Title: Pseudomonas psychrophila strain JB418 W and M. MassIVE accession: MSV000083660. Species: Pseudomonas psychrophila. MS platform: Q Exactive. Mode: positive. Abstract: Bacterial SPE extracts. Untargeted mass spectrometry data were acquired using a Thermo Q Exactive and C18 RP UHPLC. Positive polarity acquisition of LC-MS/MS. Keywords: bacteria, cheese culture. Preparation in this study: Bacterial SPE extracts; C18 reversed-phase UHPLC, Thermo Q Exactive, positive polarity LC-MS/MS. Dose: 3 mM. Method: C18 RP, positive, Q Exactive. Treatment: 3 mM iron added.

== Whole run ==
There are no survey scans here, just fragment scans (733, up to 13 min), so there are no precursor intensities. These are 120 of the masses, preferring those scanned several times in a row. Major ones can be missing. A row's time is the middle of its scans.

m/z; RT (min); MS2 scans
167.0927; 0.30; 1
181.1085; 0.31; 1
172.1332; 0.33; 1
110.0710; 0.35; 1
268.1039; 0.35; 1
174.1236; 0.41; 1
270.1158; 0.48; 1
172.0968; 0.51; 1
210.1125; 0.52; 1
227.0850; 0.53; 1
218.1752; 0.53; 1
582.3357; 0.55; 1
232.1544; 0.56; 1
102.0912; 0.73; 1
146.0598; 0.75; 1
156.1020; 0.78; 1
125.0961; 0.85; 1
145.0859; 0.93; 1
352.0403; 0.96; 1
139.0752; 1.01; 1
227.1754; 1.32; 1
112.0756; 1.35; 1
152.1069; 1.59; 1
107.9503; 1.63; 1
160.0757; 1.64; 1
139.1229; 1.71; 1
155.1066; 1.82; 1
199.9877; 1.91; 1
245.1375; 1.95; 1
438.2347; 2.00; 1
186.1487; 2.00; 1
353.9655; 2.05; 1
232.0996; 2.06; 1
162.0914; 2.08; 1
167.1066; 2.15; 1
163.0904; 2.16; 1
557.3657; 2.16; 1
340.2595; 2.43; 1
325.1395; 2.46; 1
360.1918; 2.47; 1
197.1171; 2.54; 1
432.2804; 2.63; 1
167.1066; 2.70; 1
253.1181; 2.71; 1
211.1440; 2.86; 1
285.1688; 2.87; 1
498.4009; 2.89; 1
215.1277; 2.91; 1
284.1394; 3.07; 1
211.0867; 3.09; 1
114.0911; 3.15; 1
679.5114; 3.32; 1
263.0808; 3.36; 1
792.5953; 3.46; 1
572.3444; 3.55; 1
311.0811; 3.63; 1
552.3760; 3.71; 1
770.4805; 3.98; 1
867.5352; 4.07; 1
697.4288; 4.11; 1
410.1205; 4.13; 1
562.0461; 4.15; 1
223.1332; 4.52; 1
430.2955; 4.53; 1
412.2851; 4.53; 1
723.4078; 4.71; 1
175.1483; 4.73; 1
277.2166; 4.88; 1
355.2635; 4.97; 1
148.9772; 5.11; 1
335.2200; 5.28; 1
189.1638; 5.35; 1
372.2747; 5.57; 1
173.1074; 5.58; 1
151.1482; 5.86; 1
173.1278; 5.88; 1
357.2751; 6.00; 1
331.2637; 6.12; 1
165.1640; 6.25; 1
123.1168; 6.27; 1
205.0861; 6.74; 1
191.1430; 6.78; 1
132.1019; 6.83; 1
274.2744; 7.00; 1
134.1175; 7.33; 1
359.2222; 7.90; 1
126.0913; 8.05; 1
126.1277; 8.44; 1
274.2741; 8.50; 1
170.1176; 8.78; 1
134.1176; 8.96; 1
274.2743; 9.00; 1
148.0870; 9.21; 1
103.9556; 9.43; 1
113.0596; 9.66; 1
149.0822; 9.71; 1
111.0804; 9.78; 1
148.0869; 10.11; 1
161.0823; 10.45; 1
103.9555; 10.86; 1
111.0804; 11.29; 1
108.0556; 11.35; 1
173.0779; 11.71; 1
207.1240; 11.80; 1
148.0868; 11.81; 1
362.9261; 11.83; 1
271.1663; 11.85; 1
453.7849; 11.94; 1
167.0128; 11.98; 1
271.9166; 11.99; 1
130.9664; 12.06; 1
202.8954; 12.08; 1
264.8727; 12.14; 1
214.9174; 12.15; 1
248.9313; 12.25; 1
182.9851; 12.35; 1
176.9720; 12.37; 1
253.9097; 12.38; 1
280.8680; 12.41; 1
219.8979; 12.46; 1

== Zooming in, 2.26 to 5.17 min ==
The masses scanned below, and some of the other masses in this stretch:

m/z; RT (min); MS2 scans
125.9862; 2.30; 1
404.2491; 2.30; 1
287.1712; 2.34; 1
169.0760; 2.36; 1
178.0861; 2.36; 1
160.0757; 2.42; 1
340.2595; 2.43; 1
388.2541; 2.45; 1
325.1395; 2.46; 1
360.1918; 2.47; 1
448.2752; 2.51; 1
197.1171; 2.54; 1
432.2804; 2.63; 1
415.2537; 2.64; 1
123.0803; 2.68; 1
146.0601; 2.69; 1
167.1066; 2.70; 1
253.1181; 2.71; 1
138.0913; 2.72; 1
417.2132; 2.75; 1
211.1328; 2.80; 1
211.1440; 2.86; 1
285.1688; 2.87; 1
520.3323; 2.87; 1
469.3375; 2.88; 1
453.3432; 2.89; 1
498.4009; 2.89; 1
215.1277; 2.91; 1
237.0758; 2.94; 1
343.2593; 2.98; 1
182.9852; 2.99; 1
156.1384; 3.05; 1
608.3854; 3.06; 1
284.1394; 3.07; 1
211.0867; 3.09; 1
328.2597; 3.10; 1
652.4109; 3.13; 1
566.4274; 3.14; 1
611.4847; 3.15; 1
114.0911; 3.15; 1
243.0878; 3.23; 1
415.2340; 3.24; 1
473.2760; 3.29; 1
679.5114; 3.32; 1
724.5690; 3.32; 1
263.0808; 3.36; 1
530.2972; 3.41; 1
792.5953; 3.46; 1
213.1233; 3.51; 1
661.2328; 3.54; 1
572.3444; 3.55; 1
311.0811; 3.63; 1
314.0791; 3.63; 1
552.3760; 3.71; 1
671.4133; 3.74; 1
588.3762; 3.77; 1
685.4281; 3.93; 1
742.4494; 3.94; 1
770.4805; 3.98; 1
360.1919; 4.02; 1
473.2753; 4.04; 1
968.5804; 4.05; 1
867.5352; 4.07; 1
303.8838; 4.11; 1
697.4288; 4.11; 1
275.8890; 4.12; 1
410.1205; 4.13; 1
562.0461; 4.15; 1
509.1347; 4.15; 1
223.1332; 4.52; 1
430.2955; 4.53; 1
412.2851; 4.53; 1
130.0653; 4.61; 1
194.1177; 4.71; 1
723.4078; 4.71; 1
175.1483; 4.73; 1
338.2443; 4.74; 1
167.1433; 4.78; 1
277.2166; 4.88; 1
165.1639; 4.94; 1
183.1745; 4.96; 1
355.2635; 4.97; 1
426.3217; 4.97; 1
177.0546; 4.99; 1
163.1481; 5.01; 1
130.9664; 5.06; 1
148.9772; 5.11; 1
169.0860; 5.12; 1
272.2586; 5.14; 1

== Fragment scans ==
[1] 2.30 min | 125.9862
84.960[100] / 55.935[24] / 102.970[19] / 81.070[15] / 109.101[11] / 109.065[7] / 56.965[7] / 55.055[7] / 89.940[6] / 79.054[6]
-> No annotation.

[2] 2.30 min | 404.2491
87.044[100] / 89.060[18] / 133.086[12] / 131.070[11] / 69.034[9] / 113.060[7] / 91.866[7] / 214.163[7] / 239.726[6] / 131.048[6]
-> Fragments with one fitting formula: 133.086 C6H13O3+, 131.070 C6H11O3+, 113.060 C6H9O2+, 89.060 C4H9O2+, 87.044 C4H7O2+, 69.034 C4H5O+. Possible markers: 89.060 (polyethylene glycol unit).

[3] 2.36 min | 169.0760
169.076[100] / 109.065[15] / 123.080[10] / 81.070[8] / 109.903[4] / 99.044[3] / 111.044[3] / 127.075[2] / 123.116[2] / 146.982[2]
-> Fragments with one fitting formula: 81.070 C6H9+.

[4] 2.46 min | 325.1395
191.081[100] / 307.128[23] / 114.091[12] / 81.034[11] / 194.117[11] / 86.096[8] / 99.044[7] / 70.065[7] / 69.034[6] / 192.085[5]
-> [M+H]+ of C15H20N2O6, probably Quinoxalinedione + 2Methyl +, Cc1cc2[nH]c(=O)c(=O)n(CC(O)C(O)C(O)CO)c2cc1C. Likely class: Diazanaphthalenes.
Possible structures for C15H20N2O6 [M+H]+ (probability): Quinoxalinedione + 2Methyl +, Cc1cc2[nH]c(=O)c(=O)n(CC(O)C(O)C(O)CO)c2cc1C: 81%; not listed: 19%
Fragment ions: m/z 307.128 C15H19N2O5+ (loss of H2O); m/z 194.117 C11H16NO2+; m/z 191.081 C10H11N2O2+; m/z 114.091 C6H12NO+; m/z 99.044 C5H7O2+; m/z 86.096 C5H12N+; m/z 81.034 C5H5O+; m/z 70.065 C4H8N+; m/z 69.034 C4H5O+

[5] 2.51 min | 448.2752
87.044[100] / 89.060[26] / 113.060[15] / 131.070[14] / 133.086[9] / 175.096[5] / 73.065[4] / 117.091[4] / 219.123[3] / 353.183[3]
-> Tentative composition C18H42NO11+.
Fragment ions: m/z 175.096 C8H15O4+; m/z 133.086 C6H13O3+; m/z 131.070 C6H11O3+; m/z 113.060 C6H9O2+; m/z 89.060 C4H9O2+; m/z 87.044 C4H7O2+; m/z 73.065 C4H9O+

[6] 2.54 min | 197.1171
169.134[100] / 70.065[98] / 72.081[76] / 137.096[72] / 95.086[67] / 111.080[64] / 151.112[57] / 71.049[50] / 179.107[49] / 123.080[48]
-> Precursor loses H2O to 179.107, CH2O2 to 151.112, C2H4O2 to 137.096. Fragments with one fitting formula: 151.112 C10H15O+, 137.096 C9H13O+, 123.080 C8H11O+, 111.080 C7H11O+, 95.086 C7H11+, 72.081 C4H10N+, 71.049 C4H7O+.

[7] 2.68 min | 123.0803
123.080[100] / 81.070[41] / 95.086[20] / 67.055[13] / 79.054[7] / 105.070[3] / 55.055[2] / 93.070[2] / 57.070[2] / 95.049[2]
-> Ion formula C8H11O+; adduct and structure open. Likely class: Phenols.
Fragment ions: m/z 123.080 precursor; m/z 105.070 C8H9+ (loss of H2O); m/z 95.086 C7H11+ (loss of CO); m/z 95.049 C6H7O+ (loss of C2H4); m/z 93.070 C7H9+ (loss of CH2O); m/z 81.070 C6H9+ (loss of C2H2O); m/z 79.054 C6H7+ (loss of C2H4O); m/z 67.055 C5H7+ (loss of C3H4O); m/z 57.070 C4H9+ (loss of C4H2O); m/z 55.055 C4H7+ (loss of C4H4O)

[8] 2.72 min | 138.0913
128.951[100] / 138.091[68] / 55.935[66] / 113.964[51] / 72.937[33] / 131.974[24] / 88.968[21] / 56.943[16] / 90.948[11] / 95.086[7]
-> Likely inorganic or metal-containing ion. A better scan would help confirm this.

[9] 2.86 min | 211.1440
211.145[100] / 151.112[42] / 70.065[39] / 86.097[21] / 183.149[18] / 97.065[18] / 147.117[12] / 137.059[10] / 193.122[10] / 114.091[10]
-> [M+H]+ of C11H18N2O2; probably Cyclo(proline-leucine), CC(C)CC1NC(=O)C2CCCN2C1=O or a near isomer. Likely class: Carboxylic acids and derivatives.
Fragment ions: m/z 211.145 precursor; m/z 183.149 C10H19N2O+ (loss of CO); m/z 151.112 C10H15O+ (loss of CH4N2O); m/z 137.059 C8H9O2+ (loss of C3H10N2); m/z 114.091 C6H12NO+ (loss of C5H7NO); m/z 97.065 C6H9O+; m/z 86.097 C5H12N+; m/z 70.065 C4H8N+

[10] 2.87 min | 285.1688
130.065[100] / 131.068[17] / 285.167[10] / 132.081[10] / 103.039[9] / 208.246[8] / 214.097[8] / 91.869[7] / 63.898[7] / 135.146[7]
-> Fragments with one fitting formula: 132.081 C9H10N+, 130.065 C9H8N+, 103.039 C4H7O3+. Possible markers: 130.065 (indole methylene).

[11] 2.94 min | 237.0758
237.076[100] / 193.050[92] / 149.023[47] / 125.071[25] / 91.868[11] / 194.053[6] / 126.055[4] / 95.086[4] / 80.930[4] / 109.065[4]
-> Tentative composition C12H13O5+. The call may need more than this one scan.
Possible structures (probability): O=C1OCCOCCOC(=O)c2cccc1c2 as [M+H]+: 10%; O=C1OCCOCCOC(=O)c2ccc1cc2 as [M+H]+: 8%; O=C1OCCOCCOC(=O)c2ccccc21 as [M+H]+: 6%; Bis(2-Hydroxyethyl) terephthalate, O=C(OCCO)c1ccc(C(=O)OCCO)cc1 as [M+H-H2O]+: 4%; not listed: 72%
Fragment ions: m/z 237.076 precursor; m/z 193.050 C10H9O4+ (loss of C2H4O); m/z 149.023 C8H5O3+ (loss of C4H8O2)

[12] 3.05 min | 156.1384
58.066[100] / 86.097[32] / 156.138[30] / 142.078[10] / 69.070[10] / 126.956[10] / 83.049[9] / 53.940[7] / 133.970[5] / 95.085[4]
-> Tentatively Triacetonamine, CC1(C)CC(=O)CC(C)(C)N1 (C9H17NO, [M+H]+).
Possible structures for C9H17NO [M+H]+ (probability): Triacetonamine, CC1(C)CC(=O)CC(C)(C)N1: 53%; not listed: 47%
Fragment ions: m/z 156.138 precursor; m/z 95.085 C7H11+ (loss of C2H7NO); m/z 86.097 C5H12N+ (loss of C4H6O); m/z 83.049 C5H7O+ (loss of C4H11N); m/z 69.070 C5H9+ (loss of C4H9NO); m/z 58.066 C3H8N+ (loss of C6H10O)

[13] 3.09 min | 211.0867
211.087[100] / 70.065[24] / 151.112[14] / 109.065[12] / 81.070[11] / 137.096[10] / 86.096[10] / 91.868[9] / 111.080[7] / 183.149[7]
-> Tentative composition C13H11N2O+.

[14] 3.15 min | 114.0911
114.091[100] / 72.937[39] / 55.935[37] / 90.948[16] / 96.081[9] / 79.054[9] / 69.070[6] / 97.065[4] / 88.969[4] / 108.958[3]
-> Ion C6H12NO+, likely [M+H]+ of C6H11NO; structure open.

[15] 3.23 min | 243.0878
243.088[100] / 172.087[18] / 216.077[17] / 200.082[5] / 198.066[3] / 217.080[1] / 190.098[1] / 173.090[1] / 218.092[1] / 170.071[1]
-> [M+H]+ of lumichrome (C12H10N4O2); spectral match. Cc1cc2nc3[nH]c(=O)[nH]c(=O)c3nc2cc1C No standard was run, so an isomer is possible.
Fragment ions: m/z 243.088 precursor; m/z 216.077 C11H10N3O2+ (loss of HCN); m/z 200.082 C11H10N3O+ (loss of HNCO); m/z 198.066 C11H8N3O+ (loss of CH3NO); m/z 172.087 C10H10N3+ (loss of C2HNO2); m/z 170.071 C10H8N3+ (loss of C2H3NO2)

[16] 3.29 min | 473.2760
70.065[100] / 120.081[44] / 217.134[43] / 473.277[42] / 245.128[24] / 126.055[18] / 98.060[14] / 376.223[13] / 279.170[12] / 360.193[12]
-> Ion C25H37N4O5+, likely [M+H]+ of C25H36N4O5; structure open.
Possible structures for C25H36N4O5 [M+H]+ (probability): CC(C)CC(NC(=O)C(Cc1ccccc1)NC(=O)C1CCCN1C(=O)C1CCCN1)C(=O)O (in silico): 16%; CCC(C)C(NC(=O)C(Cc1ccccc1)NC(=O)C1CCCN1C(=O)C1CCCN1)C(=O)O (in silico): 7%; not listed: 77%
Fragment ions: m/z 473.277 precursor; m/z 376.223 C20H30N3O4+ (loss of C5H7NO); m/z 360.193 C19H26N3O4+; m/z 279.170 C15H23N2O3+; m/z 245.128 C14H17N2O2+; m/z 217.134 C13H17N2O+; m/z 126.055 C6H8NO2+; m/z 120.081 C8H10N+; m/z 98.060 C5H8NO+; m/z 70.065 C4H8N+

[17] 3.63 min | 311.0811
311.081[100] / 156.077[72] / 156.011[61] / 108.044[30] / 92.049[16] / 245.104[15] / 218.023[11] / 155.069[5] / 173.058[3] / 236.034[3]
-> Level 2: Sulfadimethoxine | C12H14N4O4S | [M+H]+ | COc1cc(NS(=O)(=O)c2ccc(N)cc2)nc(OC)n1 Could also be Sulfadoxine (COc1ncnc(NS(=O)(=O)c2ccc(N)cc2)c1OC).
Fragment ions: m/z 311.081 precursor; m/z 245.104 C12H13N4O2+ (loss of H2O2S); m/z 218.023 C6H8N3O4S+ (loss of C6H7N); m/z 156.077 C6H10N3O2+; m/z 156.011 C6H6NO2S+; m/z 108.044 C6H6NO+; m/z 92.049 C6H6N+

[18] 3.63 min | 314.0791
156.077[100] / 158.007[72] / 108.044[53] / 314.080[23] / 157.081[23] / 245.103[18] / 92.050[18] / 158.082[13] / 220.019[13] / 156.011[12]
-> Fragments with one fitting formula: 158.082 C7H12NO3+, 156.077 C6H10N3O2+, 108.044 C6H6NO+, 92.050 C6H6N+.

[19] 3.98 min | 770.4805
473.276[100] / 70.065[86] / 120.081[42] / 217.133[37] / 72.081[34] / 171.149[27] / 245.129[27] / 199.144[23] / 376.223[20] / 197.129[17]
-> Ion C40H64N7O8+, likely [M+H]+ of C40H63N7O8; structure open. Likely class: Polypeptides.
Possible structures for C40H63N7O8 [M+H]+ (probability): CC(C)CC(NC(=O)C(Cc1ccccc1)NC(=O)C1CCCN1C(=O)C1CCCN1C(=O)C(NC(=O)C(NC(=O)C(N)C(C)C)C(C)C)C(C)C)C(=O)O (in silico): 13%; CCC(C)C(NC(=O)C(Cc1ccccc1)NC(=O)C1CCCN1C(=O)C1CCCN1C(=O)C(NC(=O)C(NC(=O)C(N)C(C)C)C(C)C)C(C)C)C(=O)O (in silico): 3%; not listed: 84%
Fragment ions: m/z 473.276 C25H37N4O5+; m/z 245.129 C14H17N2O2+; m/z 217.133 C13H17N2O+; m/z 199.144 C10H19N2O2+; m/z 197.129 C10H17N2O2+; m/z 171.149 C9H19N2O+; m/z 120.081 C8H10N+; m/z 72.081 C4H10N+; m/z 70.065 C4H8N+

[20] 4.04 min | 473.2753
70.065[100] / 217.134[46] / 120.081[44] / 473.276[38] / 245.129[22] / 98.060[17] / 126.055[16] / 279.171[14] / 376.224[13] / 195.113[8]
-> Ion C25H37N4O5+, likely [M+H]+ of C25H36N4O5; structure open. Likely class: Polypeptides.
Possible structures for C25H36N4O5 [M+H]+ (probability): CC(C)CC(NC(=O)C(Cc1ccccc1)NC(=O)C1CCCN1C(=O)C1CCCN1)C(=O)O (in silico): 16%; CCC(C)C(NC(=O)C(Cc1ccccc1)NC(=O)C1CCCN1C(=O)C1CCCN1)C(=O)O (in silico): 7%; not listed: 77%
Fragment ions: m/z 473.276 precursor; m/z 279.171 C15H23N2O3+; m/z 245.129 C14H17N2O2+; m/z 217.134 C13H17N2O+; m/z 195.113 C10H15N2O2+; m/z 126.055 C6H8NO2+; m/z 120.081 C8H10N+; m/z 98.060 C5H8NO+; m/z 70.065 C4H8N+

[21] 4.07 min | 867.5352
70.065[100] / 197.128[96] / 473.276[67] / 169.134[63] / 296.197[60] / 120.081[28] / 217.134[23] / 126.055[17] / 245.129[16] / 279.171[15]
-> Ion C45H71N8O9+, likely [M+H]+ of C45H70N8O9; structure open.
Fragment ions: m/z 296.197 C15H26N3O3+; m/z 279.171 C15H23N2O3+; m/z 245.129 C14H17N2O2+; m/z 217.134 C13H17N2O+; m/z 197.128 C10H17N2O2+; m/z 169.134 C9H17N2O+; m/z 126.055 C6H8NO2+; m/z 120.081 C8H10N+; m/z 70.065 C4H8N+

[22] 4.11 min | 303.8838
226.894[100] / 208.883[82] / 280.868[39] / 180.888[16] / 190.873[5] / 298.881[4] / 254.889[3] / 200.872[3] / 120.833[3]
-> Likely inorganic or metal-containing ion.

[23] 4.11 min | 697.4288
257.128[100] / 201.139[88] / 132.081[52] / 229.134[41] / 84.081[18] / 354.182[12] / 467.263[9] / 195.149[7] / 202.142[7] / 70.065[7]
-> Fragments with one fitting formula: 132.081 C9H10N+, 84.081 C5H10N+, 70.065 C4H8N+. Possible markers: 84.081 (lysine or pipecolate immonium).

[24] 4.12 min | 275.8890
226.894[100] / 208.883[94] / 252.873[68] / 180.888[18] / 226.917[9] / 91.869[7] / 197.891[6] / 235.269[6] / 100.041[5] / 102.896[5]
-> Likely inorganic or metal-containing ion.

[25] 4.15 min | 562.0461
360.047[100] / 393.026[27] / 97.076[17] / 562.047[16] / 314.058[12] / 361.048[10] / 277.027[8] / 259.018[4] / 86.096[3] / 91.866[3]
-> Fragments with one fitting formula: 97.076 C5H9N2+. Ranked ion formulas (unconfirmed): C15H22N3O16P2+ 0.17.

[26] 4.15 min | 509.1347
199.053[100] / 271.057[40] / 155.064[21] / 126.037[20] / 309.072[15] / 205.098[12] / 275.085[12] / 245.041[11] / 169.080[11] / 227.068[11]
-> Ion C22H29N4O4S3+, likely [M+H]+ of C22H28N4O4S3; structure open.
Fragment ions: m/z 309.072 C14H17N2O2S2+; m/z 245.041 C9H13N2O2S2+; m/z 227.068 C10H15N2S2+; m/z 205.098 C11H13N2O2+; m/z 169.080 C8H13N2S+; m/z 155.064 C7H11N2S+; m/z 126.037 C6H8NS+

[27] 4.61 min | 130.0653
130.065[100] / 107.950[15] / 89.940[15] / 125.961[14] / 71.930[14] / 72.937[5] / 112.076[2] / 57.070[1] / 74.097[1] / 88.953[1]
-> Tentative composition C9H8N+.

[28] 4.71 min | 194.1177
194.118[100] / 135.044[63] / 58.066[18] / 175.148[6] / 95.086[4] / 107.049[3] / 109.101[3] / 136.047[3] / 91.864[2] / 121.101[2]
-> Ion formula C11H16NO2+; adduct and structure open.
Fragment ions: m/z 194.118 precursor; m/z 135.044 C8H7O2+ (loss of C3H9N); m/z 109.101 C8H13+ (loss of C3H3NO2); m/z 107.049 C7H7O+ (loss of C4H9NO); m/z 95.086 C7H11+ (loss of C4H5NO2); m/z 58.066 C3H8N+

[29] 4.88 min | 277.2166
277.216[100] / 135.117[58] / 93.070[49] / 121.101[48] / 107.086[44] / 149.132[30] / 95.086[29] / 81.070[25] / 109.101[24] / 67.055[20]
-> Ion formula C18H29O2+; adduct and structure open. Likely class: Fatty Acyls.
Fragment ions: m/z 277.216 precursor; m/z 149.132 C11H17+; m/z 135.117 C10H15+; m/z 121.101 C9H13+; m/z 109.101 C8H13+; m/z 107.086 C8H11+; m/z 95.086 C7H11+; m/z 93.070 C7H9+; m/z 81.070 C6H9+; m/z 67.055 C5H7+

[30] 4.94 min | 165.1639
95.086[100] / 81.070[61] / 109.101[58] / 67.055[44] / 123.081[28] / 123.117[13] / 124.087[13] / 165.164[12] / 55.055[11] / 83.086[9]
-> Ion formula C12H21+; adduct and structure open.
Possible structures for C12H22O [M+H-H2O]+ (probability): Geosmin, CC1CCCC2(C)CCCCC12O: 6%; dodeca-3,5-dien-2-ol, CCCCCCC=CC=CC(C)O: 6%; CCC=CC=CC(O)CCCCC (in silico): 3%; not listed: 85%
Fragment ions: m/z 165.164 precursor; m/z 123.117 C9H15+ (loss of C3H6); m/z 109.101 C8H13+ (loss of C4H8); m/z 95.086 C7H11+ (loss of C5H10); m/z 83.086 C6H11+ (loss of C6H10); m/z 81.070 C6H9+ (loss of C6H12); m/z 67.055 C5H7+ (loss of C7H14); m/z 55.055 C4H7+

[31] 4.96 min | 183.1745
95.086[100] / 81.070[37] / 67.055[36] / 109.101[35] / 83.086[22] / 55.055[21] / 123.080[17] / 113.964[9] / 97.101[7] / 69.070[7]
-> Ion C12H23O+, likely [M+H]+ of C12H22O; structure open.
Fragment ions: m/z 109.101 C8H13+ (loss of C4H10O); m/z 97.101 C7H13+ (loss of C5H10O); m/z 95.086 C7H11+ (loss of C5H12O); m/z 83.086 C6H11+; m/z 81.070 C6H9+; m/z 69.070 C5H9+; m/z 67.055 C5H7+; m/z 55.055 C4H7+

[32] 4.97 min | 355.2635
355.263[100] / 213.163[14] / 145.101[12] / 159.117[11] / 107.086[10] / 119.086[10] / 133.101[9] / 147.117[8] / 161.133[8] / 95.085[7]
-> Ion formula C24H35O2+; adduct and structure open. Likely class: Steroids and steroid derivatives.
Fragment ions: m/z 355.263 precursor; m/z 213.163 C16H21+; m/z 161.133 C12H17+; m/z 159.117 C12H15+; m/z 147.117 C11H15+; m/z 145.101 C11H13+; m/z 133.101 C10H13+; m/z 119.086 C9H11+; m/z 107.086 C8H11+; m/z 95.085 C7H11+

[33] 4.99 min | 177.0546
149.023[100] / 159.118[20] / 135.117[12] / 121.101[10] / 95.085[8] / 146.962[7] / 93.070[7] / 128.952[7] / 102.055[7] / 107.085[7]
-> Tentatively Monoethyl phthalate, CCOC(=O)c1ccccc1C(=O)O (C10H10O4, [M+H-H2O]+). A better scan would help confirm this.
Possible structures for C10H10O4 [M+H-H2O]+ (probability): Monoethyl phthalate, CCOC(=O)c1ccccc1C(=O)O: 70%; not listed: 30%
Fragment ions: m/z 149.023 C8H5O3+ (loss of C2H4); m/z 93.070 C7H9+ (loss of C3O3)

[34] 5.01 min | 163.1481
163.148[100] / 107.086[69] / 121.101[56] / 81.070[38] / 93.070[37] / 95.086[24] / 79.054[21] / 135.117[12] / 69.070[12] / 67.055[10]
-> Ion formula C12H19+; adduct and structure open.
Fragment ions: m/z 163.148 precursor; m/z 135.117 C10H15+ (loss of C2H4); m/z 121.101 C9H13+ (loss of C3H6); m/z 107.086 C8H11+ (loss of C4H8); m/z 95.086 C7H11+ (loss of C5H8); m/z 93.070 C7H9+ (loss of C5H10); m/z 81.070 C6H9+ (loss of C6H10); m/z 79.054 C6H7+ (loss of C6H12); m/z 69.070 C5H9+ (loss of C7H10); m/z 67.055 C5H7+ (loss of C7H12)

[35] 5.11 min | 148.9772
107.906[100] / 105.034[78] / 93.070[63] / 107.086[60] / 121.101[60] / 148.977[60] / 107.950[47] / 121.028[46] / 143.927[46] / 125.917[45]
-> Unassigned.

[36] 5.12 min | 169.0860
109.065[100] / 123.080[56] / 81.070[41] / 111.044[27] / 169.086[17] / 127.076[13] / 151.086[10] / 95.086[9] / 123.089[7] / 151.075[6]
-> Ion C9H13O3+, likely [M+H]+ of C9H12O3; structure open.
Possible structures for C9H12O3 [M+H]+ (probability): 3-methyl-2-(3-oxobutyl)-2H-furan-5-one, CC(=O)CCC1OC(=O)C=C1C: 40%; 3,5-dimethyl-5-(2-oxopropyl)furan-2-one, CC(=O)CC1(C)C=C(C)C(=O)O1: 10%; CC(=O)CCC1=C(C)COC1=O (in silico): 5%; not listed: 45%
Fragment ions: m/z 169.086 precursor; m/z 151.075 C9H11O2+ (loss of H2O); m/z 127.076 C7H11O2+ (loss of C2H2O); m/z 123.080 C8H11O+ (loss of CH2O2); m/z 111.044 C6H7O2+ (loss of C3H6O); m/z 109.065 C7H9O+ (loss of C2H4O2); m/z 95.086 C7H11+ (loss of C2H2O3); m/z 81.070 C6H9+ (loss of C3H4O3)

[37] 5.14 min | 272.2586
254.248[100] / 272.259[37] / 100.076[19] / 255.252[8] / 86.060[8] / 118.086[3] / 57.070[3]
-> Ion C16H34NO2+, likely [M+H]+ of C16H33NO2; structure open.
Possible structures for C16H33NO2 [M+H]+ (probability): CCCCCCCCCCCCN1CCOC(O)C1 (in silico): 11%; not listed: 89%
Fragment ions: m/z 272.259 precursor; m/z 254.248 C16H32NO+ (loss of H2O); m/z 100.076 C5H10NO+; m/z 86.060 C4H8NO+

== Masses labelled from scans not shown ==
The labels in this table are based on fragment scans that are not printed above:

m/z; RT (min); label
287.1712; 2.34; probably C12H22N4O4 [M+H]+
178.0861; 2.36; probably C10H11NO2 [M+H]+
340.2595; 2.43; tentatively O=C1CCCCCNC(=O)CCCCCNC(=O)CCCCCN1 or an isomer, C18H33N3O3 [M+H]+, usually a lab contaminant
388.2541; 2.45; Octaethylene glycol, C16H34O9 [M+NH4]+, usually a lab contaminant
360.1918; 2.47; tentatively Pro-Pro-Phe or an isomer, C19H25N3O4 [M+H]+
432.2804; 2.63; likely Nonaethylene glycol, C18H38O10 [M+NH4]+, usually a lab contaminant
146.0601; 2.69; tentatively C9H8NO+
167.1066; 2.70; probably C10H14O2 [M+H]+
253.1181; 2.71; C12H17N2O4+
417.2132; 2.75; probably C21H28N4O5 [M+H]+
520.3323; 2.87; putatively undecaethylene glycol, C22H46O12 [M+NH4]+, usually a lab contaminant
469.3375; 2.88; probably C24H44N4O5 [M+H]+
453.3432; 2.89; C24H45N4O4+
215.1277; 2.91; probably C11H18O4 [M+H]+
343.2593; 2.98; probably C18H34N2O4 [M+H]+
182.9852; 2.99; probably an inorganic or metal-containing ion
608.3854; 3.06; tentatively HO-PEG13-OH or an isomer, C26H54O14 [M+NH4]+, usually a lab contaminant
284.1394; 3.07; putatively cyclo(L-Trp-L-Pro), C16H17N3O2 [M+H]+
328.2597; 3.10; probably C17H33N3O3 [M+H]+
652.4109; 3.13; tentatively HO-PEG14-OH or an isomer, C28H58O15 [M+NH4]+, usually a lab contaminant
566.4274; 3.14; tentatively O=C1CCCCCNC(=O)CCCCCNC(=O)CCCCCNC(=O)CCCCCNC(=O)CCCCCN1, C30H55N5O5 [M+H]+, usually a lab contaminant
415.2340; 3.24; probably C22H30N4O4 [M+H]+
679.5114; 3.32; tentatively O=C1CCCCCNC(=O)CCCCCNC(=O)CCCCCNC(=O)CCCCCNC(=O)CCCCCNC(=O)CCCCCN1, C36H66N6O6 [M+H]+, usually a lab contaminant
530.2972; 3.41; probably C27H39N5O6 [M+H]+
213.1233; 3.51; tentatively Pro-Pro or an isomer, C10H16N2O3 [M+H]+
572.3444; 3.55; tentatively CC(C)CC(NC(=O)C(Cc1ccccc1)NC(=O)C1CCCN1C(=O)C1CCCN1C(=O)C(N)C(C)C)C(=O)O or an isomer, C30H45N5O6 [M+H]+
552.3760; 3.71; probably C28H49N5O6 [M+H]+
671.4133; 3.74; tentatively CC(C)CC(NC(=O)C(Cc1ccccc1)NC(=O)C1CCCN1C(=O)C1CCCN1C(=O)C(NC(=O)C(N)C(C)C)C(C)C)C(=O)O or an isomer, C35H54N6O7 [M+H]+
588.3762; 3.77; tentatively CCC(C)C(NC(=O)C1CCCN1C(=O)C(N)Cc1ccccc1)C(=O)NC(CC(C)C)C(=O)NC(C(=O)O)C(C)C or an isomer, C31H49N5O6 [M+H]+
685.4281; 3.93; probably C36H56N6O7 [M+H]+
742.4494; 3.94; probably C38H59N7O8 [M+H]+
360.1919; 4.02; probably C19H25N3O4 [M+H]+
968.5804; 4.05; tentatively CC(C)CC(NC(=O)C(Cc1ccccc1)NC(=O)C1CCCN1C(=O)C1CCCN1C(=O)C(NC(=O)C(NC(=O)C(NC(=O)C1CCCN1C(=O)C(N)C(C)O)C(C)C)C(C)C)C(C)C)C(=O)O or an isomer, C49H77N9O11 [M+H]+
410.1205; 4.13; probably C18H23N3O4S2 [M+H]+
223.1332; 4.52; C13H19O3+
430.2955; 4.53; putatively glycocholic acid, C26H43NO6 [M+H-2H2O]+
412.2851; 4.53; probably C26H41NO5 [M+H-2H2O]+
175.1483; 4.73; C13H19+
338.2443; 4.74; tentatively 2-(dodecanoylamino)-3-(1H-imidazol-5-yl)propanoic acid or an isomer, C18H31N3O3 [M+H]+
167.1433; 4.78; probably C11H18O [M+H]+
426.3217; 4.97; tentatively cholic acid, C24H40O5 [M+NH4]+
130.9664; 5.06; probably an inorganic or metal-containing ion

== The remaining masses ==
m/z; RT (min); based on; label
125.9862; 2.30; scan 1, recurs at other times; unassigned (perhaps background, or a peak's tail)
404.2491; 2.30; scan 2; unassigned
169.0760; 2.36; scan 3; unassigned
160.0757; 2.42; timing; probably [M+H-H2O]+ of the molecule that gives 178.0861 (C10H11NO2)
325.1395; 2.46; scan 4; likely Quinoxalinedione + 2Methyl +, C15H20N2O6 [M+H]+
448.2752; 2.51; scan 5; tentatively C18H42NO11+
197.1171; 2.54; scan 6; unassigned
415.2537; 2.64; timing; probably [M+H]+ of the molecule that gives 432.2804 (likely Nonaethylene glycol), usually a lab contaminant
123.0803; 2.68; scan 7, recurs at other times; C8H11O+ (perhaps background, or a peak's tail)
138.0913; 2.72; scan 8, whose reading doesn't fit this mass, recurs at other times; unassigned (perhaps background, or a peak's tail)
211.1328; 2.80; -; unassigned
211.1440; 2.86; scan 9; likely Cyclo(proline-leucine) or an isomer, C11H18N2O2 [M+H]+
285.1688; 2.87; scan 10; unassigned
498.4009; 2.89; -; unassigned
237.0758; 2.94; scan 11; tentatively C12H13O5+
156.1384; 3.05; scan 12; tentatively Triacetonamine, C9H17NO [M+H]+, usually a lab contaminant
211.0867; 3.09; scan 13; tentatively C13H11N2O+
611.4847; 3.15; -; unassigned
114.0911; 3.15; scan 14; probably C6H11NO [M+H]+
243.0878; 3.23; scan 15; putatively lumichrome, C12H10N4O2 [M+H]+
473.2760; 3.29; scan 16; probably C25H36N4O5 [M+H]+
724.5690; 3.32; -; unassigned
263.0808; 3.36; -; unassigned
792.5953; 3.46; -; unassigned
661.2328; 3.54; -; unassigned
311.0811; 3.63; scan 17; putatively Sulfadimethoxine or an isomer, C12H14N4O4S [M+H]+, often an added standard
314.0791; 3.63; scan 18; unassigned
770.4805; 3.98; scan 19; probably C40H63N7O8 [M+H]+
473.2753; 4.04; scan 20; probably C25H36N4O5 [M+H]+
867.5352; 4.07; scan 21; probably C45H70N8O9 [M+H]+
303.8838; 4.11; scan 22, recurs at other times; probably an inorganic or metal-containing ion (perhaps background, or a peak's tail)
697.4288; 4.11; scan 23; unassigned
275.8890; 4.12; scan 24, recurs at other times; probably an inorganic or metal-containing ion (perhaps background, or a peak's tail)
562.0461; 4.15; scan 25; unassigned
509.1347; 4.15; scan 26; probably C22H28N4O4S3 [M+H]+
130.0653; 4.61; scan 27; tentatively C9H8N+
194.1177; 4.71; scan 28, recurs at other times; C11H16NO2+ (perhaps background, or a peak's tail)
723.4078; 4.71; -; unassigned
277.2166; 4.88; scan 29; C18H29O2+
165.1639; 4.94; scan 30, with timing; probably [M+H-H2O]+ of the molecule that gives 183.1745 (C12H22O)
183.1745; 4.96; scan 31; probably C12H22O [M+H]+
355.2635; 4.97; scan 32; C24H35O2+
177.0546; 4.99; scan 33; tentatively Monoethyl phthalate, C10H10O4 [M+H-H2O]+, usually a lab contaminant
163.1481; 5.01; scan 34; C12H19+
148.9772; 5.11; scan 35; unassigned
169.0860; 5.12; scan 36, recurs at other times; probably C9H12O3 [M+H]+ (perhaps background, or a peak's tail)
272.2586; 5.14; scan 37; probably C16H33NO2 [M+H]+

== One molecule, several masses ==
- At 2.36 min, 2 masses probably come from one molecule, C10H11NO2: 178.0861 [M+H]+ and 160.0757 [M+H-H2O]+.
- At 2.63 min, 2 masses probably come from one molecule, likely Nonaethylene glycol (C18H38O10), usually a lab contaminant: 432.2804 [M+NH4]+ and 415.2537 [M+H]+.
- At 4.96 min, 2 masses probably come from one molecule, C12H22O: 183.1745 [M+H]+ and 165.1639 [M+H-H2O]+.